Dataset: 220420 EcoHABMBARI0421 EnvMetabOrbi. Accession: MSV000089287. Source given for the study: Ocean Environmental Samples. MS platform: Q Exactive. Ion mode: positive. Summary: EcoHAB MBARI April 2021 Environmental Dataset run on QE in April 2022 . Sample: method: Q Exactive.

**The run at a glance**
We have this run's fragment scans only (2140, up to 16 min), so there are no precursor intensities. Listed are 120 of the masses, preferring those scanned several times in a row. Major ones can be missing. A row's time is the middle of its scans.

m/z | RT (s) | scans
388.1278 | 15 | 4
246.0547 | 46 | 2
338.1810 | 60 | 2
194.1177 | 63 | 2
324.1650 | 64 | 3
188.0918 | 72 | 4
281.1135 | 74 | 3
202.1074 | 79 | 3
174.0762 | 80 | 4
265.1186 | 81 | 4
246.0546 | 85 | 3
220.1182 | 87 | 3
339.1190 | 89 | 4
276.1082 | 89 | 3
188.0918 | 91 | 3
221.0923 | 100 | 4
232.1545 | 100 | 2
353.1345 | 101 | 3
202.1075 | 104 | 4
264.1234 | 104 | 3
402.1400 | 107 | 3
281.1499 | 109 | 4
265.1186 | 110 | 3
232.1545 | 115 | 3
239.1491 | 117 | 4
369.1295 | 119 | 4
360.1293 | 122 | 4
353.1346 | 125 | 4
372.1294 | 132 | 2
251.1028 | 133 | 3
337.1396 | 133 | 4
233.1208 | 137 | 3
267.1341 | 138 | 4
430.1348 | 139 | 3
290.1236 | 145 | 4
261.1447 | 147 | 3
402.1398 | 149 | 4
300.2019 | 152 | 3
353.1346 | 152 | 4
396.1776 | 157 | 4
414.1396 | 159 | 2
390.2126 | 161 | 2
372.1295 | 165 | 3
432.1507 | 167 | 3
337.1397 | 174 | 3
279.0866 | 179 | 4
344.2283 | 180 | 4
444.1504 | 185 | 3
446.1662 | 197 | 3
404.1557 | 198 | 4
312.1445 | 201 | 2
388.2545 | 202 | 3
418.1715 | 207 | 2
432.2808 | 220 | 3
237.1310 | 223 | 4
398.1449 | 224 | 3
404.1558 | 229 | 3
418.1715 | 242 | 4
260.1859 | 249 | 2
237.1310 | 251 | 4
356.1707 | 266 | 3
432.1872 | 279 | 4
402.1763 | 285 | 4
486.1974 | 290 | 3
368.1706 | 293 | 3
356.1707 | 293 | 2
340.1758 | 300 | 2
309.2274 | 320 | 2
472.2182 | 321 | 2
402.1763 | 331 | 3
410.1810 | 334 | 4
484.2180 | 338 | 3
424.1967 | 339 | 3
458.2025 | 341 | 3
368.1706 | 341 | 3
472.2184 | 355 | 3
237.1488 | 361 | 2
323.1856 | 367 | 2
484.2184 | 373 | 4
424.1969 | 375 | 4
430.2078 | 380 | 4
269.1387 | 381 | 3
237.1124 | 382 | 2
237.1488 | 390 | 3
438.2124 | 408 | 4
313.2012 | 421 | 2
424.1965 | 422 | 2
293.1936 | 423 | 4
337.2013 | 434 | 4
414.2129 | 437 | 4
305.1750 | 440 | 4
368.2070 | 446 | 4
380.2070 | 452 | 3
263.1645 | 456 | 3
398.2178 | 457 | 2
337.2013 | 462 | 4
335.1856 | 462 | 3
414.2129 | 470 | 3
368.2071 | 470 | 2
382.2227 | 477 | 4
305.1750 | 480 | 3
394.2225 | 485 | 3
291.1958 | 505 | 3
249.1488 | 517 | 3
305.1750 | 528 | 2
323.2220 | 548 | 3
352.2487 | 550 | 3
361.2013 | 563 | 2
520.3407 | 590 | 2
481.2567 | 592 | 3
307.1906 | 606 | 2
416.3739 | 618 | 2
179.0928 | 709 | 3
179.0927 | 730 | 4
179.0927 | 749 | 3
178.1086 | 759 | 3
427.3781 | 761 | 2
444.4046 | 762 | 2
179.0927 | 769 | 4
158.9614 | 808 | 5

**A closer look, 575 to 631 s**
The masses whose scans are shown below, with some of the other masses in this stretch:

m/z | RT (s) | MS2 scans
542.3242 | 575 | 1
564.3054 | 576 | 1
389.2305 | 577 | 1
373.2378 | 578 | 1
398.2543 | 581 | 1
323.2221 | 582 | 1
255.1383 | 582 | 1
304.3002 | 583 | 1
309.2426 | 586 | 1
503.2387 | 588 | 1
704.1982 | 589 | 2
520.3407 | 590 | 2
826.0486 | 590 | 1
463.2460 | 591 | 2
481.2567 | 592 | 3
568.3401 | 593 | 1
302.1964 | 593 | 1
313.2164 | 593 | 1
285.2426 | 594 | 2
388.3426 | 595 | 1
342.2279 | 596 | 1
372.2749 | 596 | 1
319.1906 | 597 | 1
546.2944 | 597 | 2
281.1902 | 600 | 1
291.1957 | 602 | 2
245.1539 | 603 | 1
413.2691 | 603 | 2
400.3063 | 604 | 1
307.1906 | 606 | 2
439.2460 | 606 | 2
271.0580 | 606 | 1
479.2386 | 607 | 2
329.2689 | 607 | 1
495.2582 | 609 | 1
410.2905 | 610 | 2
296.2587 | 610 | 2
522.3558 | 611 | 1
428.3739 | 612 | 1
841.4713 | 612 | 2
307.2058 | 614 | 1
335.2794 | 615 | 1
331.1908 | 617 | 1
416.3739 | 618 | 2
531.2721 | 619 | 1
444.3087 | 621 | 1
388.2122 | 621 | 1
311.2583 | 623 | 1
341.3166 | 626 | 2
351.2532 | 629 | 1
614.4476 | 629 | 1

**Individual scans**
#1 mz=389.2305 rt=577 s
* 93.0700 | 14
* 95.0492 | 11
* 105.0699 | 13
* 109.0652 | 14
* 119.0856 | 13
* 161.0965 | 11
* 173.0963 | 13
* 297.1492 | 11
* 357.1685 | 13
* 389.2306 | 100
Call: Tentative composition C21H34NaO5+. (p = 0.66).
Assigned peaks:
389.2306 C21H34NaO5+ (precursor)
173.0963 C12H13O+
161.0965 C11H13O+
119.0856 C9H11+
109.0652 C7H9O+
105.0699 C8H9+
95.0492 C6H7O+
93.0700 C7H9+

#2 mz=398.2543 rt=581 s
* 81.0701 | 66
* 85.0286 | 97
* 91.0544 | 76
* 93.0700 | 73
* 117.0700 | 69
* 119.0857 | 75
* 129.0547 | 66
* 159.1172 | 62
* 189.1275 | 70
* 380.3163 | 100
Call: C21H36NO6+; most likely C21H32O6 as [M+NH4]+. No structure assigned. (p = 0.85).
Assigned peaks:
189.1275 C13H17O+
159.1172 C12H15+
129.0547 C6H9O3+
119.0857 C9H11+
117.0700 C9H9+
93.0700 C7H9+
91.0544 C7H7+
85.0286 C4H5O2+
81.0701 C6H9+

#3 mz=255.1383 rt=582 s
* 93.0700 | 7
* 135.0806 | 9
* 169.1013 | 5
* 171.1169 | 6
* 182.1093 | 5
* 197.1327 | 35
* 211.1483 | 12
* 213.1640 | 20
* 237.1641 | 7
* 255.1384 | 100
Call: Composition C17H19O2+; not identified further. (p = 0.99).
Assigned peaks:
255.1384 C17H19O2+ (precursor)
211.1483 C16H19+
197.1327 C15H17+
182.1093 C14H14+•
171.1169 C13H15+
169.1013 C13H13+
135.0806 C9H11O+
93.0700 C7H9+

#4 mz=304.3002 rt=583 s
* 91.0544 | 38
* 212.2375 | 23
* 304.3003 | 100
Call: Composition C21H38N+; not identified further. (p = 1.00). Likely class: Benzene and substituted derivatives.
Assigned peaks:
304.3003 C21H38N+ (precursor)
212.2375 C14H30N+
91.0544 C7H7+

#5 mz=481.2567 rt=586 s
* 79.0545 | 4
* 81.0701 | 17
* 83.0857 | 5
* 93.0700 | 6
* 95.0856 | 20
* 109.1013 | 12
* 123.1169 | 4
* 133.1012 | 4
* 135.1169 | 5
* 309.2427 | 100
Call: Lipid LPG 16:2 (C22H41O9P, [M+H]+); chains and positions are not fixed. (p = 0.91).
Assigned peaks:
309.2427 C19H33O3+
135.1169 C10H15+
133.1012 C10H13+
123.1169 C9H15+
109.1013 C8H13+
95.0856 C7H11+
93.0700 C7H9+
83.0857 C6H11+
81.0701 C6H9+
79.0545 C6H7+

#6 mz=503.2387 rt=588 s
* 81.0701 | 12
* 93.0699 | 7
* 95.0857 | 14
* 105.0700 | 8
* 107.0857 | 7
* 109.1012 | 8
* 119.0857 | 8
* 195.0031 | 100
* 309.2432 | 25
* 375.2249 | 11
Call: Appears at about the same time as scan 5, and together they fit one molecule, C22H41O9P, as [M+H]+ there and [M+Na]+ here. Probably LPG 16:2, C22H41O9P, as [M+Na]+. (p = 0.85).
Assigned peaks:
309.2432 C19H33O3+
195.0031 C3H9NaO6P+
119.0857 C9H11+
109.1012 C8H13+
107.0857 C8H11+
105.0700 C8H9+
95.0857 C7H11+
93.0699 C7H9+
81.0701 C6H9+

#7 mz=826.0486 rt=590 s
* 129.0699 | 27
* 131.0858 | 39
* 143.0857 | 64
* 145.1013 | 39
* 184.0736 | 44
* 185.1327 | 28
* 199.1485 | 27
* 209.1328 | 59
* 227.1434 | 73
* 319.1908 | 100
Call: Fragments with one fitting formula: 145.1013 C11H13+, 143.0857 C11H11+, 131.0858 C10H11+, 129.0699 C10H9+. No confident formula. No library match.

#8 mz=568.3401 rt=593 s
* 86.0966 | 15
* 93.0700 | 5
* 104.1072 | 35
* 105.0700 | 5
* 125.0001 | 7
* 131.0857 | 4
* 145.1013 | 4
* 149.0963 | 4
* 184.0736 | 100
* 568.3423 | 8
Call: LPC 22:6, C30H50NO7P, [M+H]+; lysophosphatidylcholine by its class-specific fragments.
Assigned peaks:
568.3423 C30H51NO7P+ (precursor)
184.0736 C5H15NO4P+
145.1013 C11H13+
131.0857 C10H11+
125.0001 C2H6O4P+
105.0700 C8H9+
104.1072 C5H14NO+
93.0700 C7H9+
86.0966 C5H12N+

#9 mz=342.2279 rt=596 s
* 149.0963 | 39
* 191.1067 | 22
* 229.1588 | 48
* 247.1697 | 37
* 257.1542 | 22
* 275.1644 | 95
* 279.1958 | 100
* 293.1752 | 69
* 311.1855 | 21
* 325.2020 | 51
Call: Composition C18H32NO5+; not identified further. (p = 1.00).
Assigned peaks:
325.2020 C18H29O5+
311.1855 C17H27O5+
293.1752 C17H25O4+
279.1958 C17H27O3+
275.1644 C17H23O3+
257.1542 C17H21O2+
247.1697 C16H23O2+
229.1588 C16H21O+
149.0963 C10H13O+

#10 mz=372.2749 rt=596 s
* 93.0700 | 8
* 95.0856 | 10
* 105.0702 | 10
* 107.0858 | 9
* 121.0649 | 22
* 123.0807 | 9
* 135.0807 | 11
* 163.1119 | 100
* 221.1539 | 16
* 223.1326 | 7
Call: C20H38NO5+; most likely C20H34O5 as [M+NH4]+. No structure assigned. (p = 0.94). Likely class: Prenol lipids.
Assigned peaks:
163.1119 C11H15O+
135.0807 C9H11O+
123.0807 C8H11O+
121.0649 C8H9O+
107.0858 C8H11+
105.0702 C8H9+
95.0856 C7H11+
93.0700 C7H9+

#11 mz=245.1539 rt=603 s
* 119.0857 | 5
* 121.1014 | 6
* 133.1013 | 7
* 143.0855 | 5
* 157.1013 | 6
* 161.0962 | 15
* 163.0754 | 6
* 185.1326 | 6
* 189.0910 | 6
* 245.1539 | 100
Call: Composition C16H21O2+; not identified further. May be an in-source fragment. (p = 1.00).
Assigned peaks:
245.1539 C16H21O2+ (precursor)
189.0910 C12H13O2+
185.1326 C14H17+
163.0754 C10H11O2+
161.0962 C11H13O+
157.1013 C12H13+
143.0855 C11H11+
133.1013 C10H13+
121.1014 C9H13+
119.0857 C9H11+

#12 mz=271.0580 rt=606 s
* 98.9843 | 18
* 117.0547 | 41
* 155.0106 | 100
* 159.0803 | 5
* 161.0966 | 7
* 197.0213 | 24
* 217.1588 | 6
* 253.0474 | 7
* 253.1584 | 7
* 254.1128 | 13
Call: Ranked ion formulas (unconfirmed): C8H16O8P+ 0.86; C13H12NaO5+ 0.09. The first would be C8H15O8P as [M+H]+. If C8H16O8P+: assigned ions: 253.0474 C8H14O7P+, 197.0213 C5H10O6P+, 155.0106 C3H8O5P+, 117.0547 C5H9O3+, 98.9843 H4O4P+. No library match.

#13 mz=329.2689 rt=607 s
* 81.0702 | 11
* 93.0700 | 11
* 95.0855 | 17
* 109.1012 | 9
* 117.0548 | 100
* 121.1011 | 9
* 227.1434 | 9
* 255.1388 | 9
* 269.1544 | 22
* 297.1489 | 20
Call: C19H37O4+; most likely C19H36O4 as [M+H]+. No structure assigned. (p = 0.72).
Assigned peaks:
121.1011 C9H13+
117.0548 C5H9O3+
109.1012 C8H13+
95.0855 C7H11+
93.0700 C7H9+
81.0702 C6H9+

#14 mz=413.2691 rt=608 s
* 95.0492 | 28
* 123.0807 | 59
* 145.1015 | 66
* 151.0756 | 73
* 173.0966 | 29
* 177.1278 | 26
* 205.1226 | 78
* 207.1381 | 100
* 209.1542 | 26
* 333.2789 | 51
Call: Composition C26H37O4+; not identified further. (p = 0.98).
Assigned peaks:
209.1542 C13H21O2+
207.1381 C13H19O2+
205.1226 C13H17O2+
177.1278 C12H17O+
173.0966 C12H13O+
151.0756 C9H11O2+
145.1015 C11H13+
123.0807 C8H11O+
95.0492 C6H7O+

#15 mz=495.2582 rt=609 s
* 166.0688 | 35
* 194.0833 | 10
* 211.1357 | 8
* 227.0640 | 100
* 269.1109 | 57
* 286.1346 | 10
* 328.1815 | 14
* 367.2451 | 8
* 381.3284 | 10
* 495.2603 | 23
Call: Tentative composition C31H35N4S+. (p = 0.75).
Assigned peaks:
495.2603 C31H35N4S+ (precursor)
328.1815 C22H22N3+
286.1346 C19H16N3+
269.1109 C16H17N2S+
227.0640 C13H11N2S+
166.0688 C9H12NS+

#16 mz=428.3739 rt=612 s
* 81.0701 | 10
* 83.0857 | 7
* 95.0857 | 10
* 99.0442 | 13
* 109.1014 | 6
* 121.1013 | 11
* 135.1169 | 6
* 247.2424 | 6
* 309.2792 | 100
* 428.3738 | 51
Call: Composition C25H50NO4+; not identified further. (p = 0.91).
Assigned peaks:
428.3738 C25H50NO4+ (precursor)
309.2792 C20H37O2+
135.1169 C10H15+
121.1013 C9H13+
109.1014 C8H13+
99.0442 C5H7O2+
95.0857 C7H11+
83.0857 C6H11+
81.0701 C6H9+

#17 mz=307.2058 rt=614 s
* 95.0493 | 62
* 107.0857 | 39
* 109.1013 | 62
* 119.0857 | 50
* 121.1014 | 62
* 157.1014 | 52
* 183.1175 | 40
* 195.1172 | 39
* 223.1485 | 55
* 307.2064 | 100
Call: Composition C22H27O+; not identified further. (p = 1.00).
Assigned peaks:
307.2064 C22H27O+ (precursor)
223.1485 C17H19+
195.1172 C15H15+
183.1175 C14H15+
157.1014 C12H13+
121.1014 C9H13+
119.0857 C9H11+
109.1013 C8H13+
107.0857 C8H11+
95.0493 C6H7O+

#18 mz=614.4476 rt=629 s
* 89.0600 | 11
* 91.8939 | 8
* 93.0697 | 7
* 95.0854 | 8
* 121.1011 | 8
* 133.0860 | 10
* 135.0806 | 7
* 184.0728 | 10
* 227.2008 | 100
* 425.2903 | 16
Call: Likely CCCCCCCCCCCC(=O)OCCOCCOCCOCCOCCOCCOCCOCCOCCO or a close isomer (C30H60O11, [M+NH4]+). (p = 0.71).
Assigned peaks:
227.2008 C14H27O2+
135.0806 C9H11O+
133.0860 C6H13O3+
121.1011 C9H13+
95.0854 C7H11+
93.0697 C7H9+
89.0600 C4H9O2+

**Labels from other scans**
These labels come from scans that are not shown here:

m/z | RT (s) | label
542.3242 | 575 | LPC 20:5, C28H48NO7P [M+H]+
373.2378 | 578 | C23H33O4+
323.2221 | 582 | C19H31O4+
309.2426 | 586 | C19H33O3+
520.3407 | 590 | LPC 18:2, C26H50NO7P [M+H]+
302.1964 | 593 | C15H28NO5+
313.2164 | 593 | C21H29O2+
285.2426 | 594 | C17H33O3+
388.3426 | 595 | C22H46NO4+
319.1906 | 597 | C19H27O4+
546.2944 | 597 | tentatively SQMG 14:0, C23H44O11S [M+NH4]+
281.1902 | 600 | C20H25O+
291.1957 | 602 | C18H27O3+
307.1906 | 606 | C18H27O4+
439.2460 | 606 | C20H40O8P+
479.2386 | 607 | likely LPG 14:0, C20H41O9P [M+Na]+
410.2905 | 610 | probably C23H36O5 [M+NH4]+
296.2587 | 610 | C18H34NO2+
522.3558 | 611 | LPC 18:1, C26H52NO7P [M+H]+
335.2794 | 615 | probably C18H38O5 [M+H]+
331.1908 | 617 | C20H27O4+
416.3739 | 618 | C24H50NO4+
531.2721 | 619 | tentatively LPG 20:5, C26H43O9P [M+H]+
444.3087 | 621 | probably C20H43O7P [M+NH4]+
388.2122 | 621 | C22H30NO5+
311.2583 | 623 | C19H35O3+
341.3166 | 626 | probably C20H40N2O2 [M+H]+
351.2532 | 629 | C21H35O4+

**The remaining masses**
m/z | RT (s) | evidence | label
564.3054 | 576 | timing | probably [M+Na]+ of the molecule that gives 542.3242 (LPC 20:5)
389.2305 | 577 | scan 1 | tentatively C21H34NaO5+
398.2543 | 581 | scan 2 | probably C21H32O6 [M+NH4]+
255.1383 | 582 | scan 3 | C17H19O2+
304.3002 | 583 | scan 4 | C21H38N+
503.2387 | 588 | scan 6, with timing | probably [M+Na]+ of the molecule that gives 481.2567 (LPG 16:2)
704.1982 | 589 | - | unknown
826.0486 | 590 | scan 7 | unknown
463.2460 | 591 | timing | probably [M+H-H2O]+ of the molecule that gives 481.2567 (LPG 16:2)
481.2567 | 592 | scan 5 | LPG 16:2, C22H41O9P [M+H]+
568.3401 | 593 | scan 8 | LPC 22:6, C30H50NO7P [M+H]+
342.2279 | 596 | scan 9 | C18H32NO5+
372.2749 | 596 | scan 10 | probably C20H34O5 [M+NH4]+
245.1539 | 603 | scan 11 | C16H21O2+
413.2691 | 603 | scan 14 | C26H37O4+
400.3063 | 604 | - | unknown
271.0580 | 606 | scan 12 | unknown
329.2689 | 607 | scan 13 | probably C19H36O4 [M+H]+
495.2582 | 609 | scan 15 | tentatively C31H35N4S+
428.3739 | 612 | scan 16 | C25H50NO4+
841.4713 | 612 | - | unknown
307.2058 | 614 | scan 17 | C22H27O+
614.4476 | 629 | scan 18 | likely CCCCCCCCCCCC(=O)OCCOCCOCCOCCOCCOCCOCCOCCOCCO or an isomer, C30H60O11 [M+NH4]+, usually a lab contaminant

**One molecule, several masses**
- At 575 s, 2 masses probably come from one molecule, LPC 20:5 (C28H48NO7P): 542.3242 [M+H]+ and 564.3054 [M+Na]+.
- At 592 s, 3 masses probably come from one molecule, LPG 16:2 (C22H41O9P): 481.2567 [M+H]+, 503.2387 [M+Na]+ and 463.2460 [M+H-H2O]+.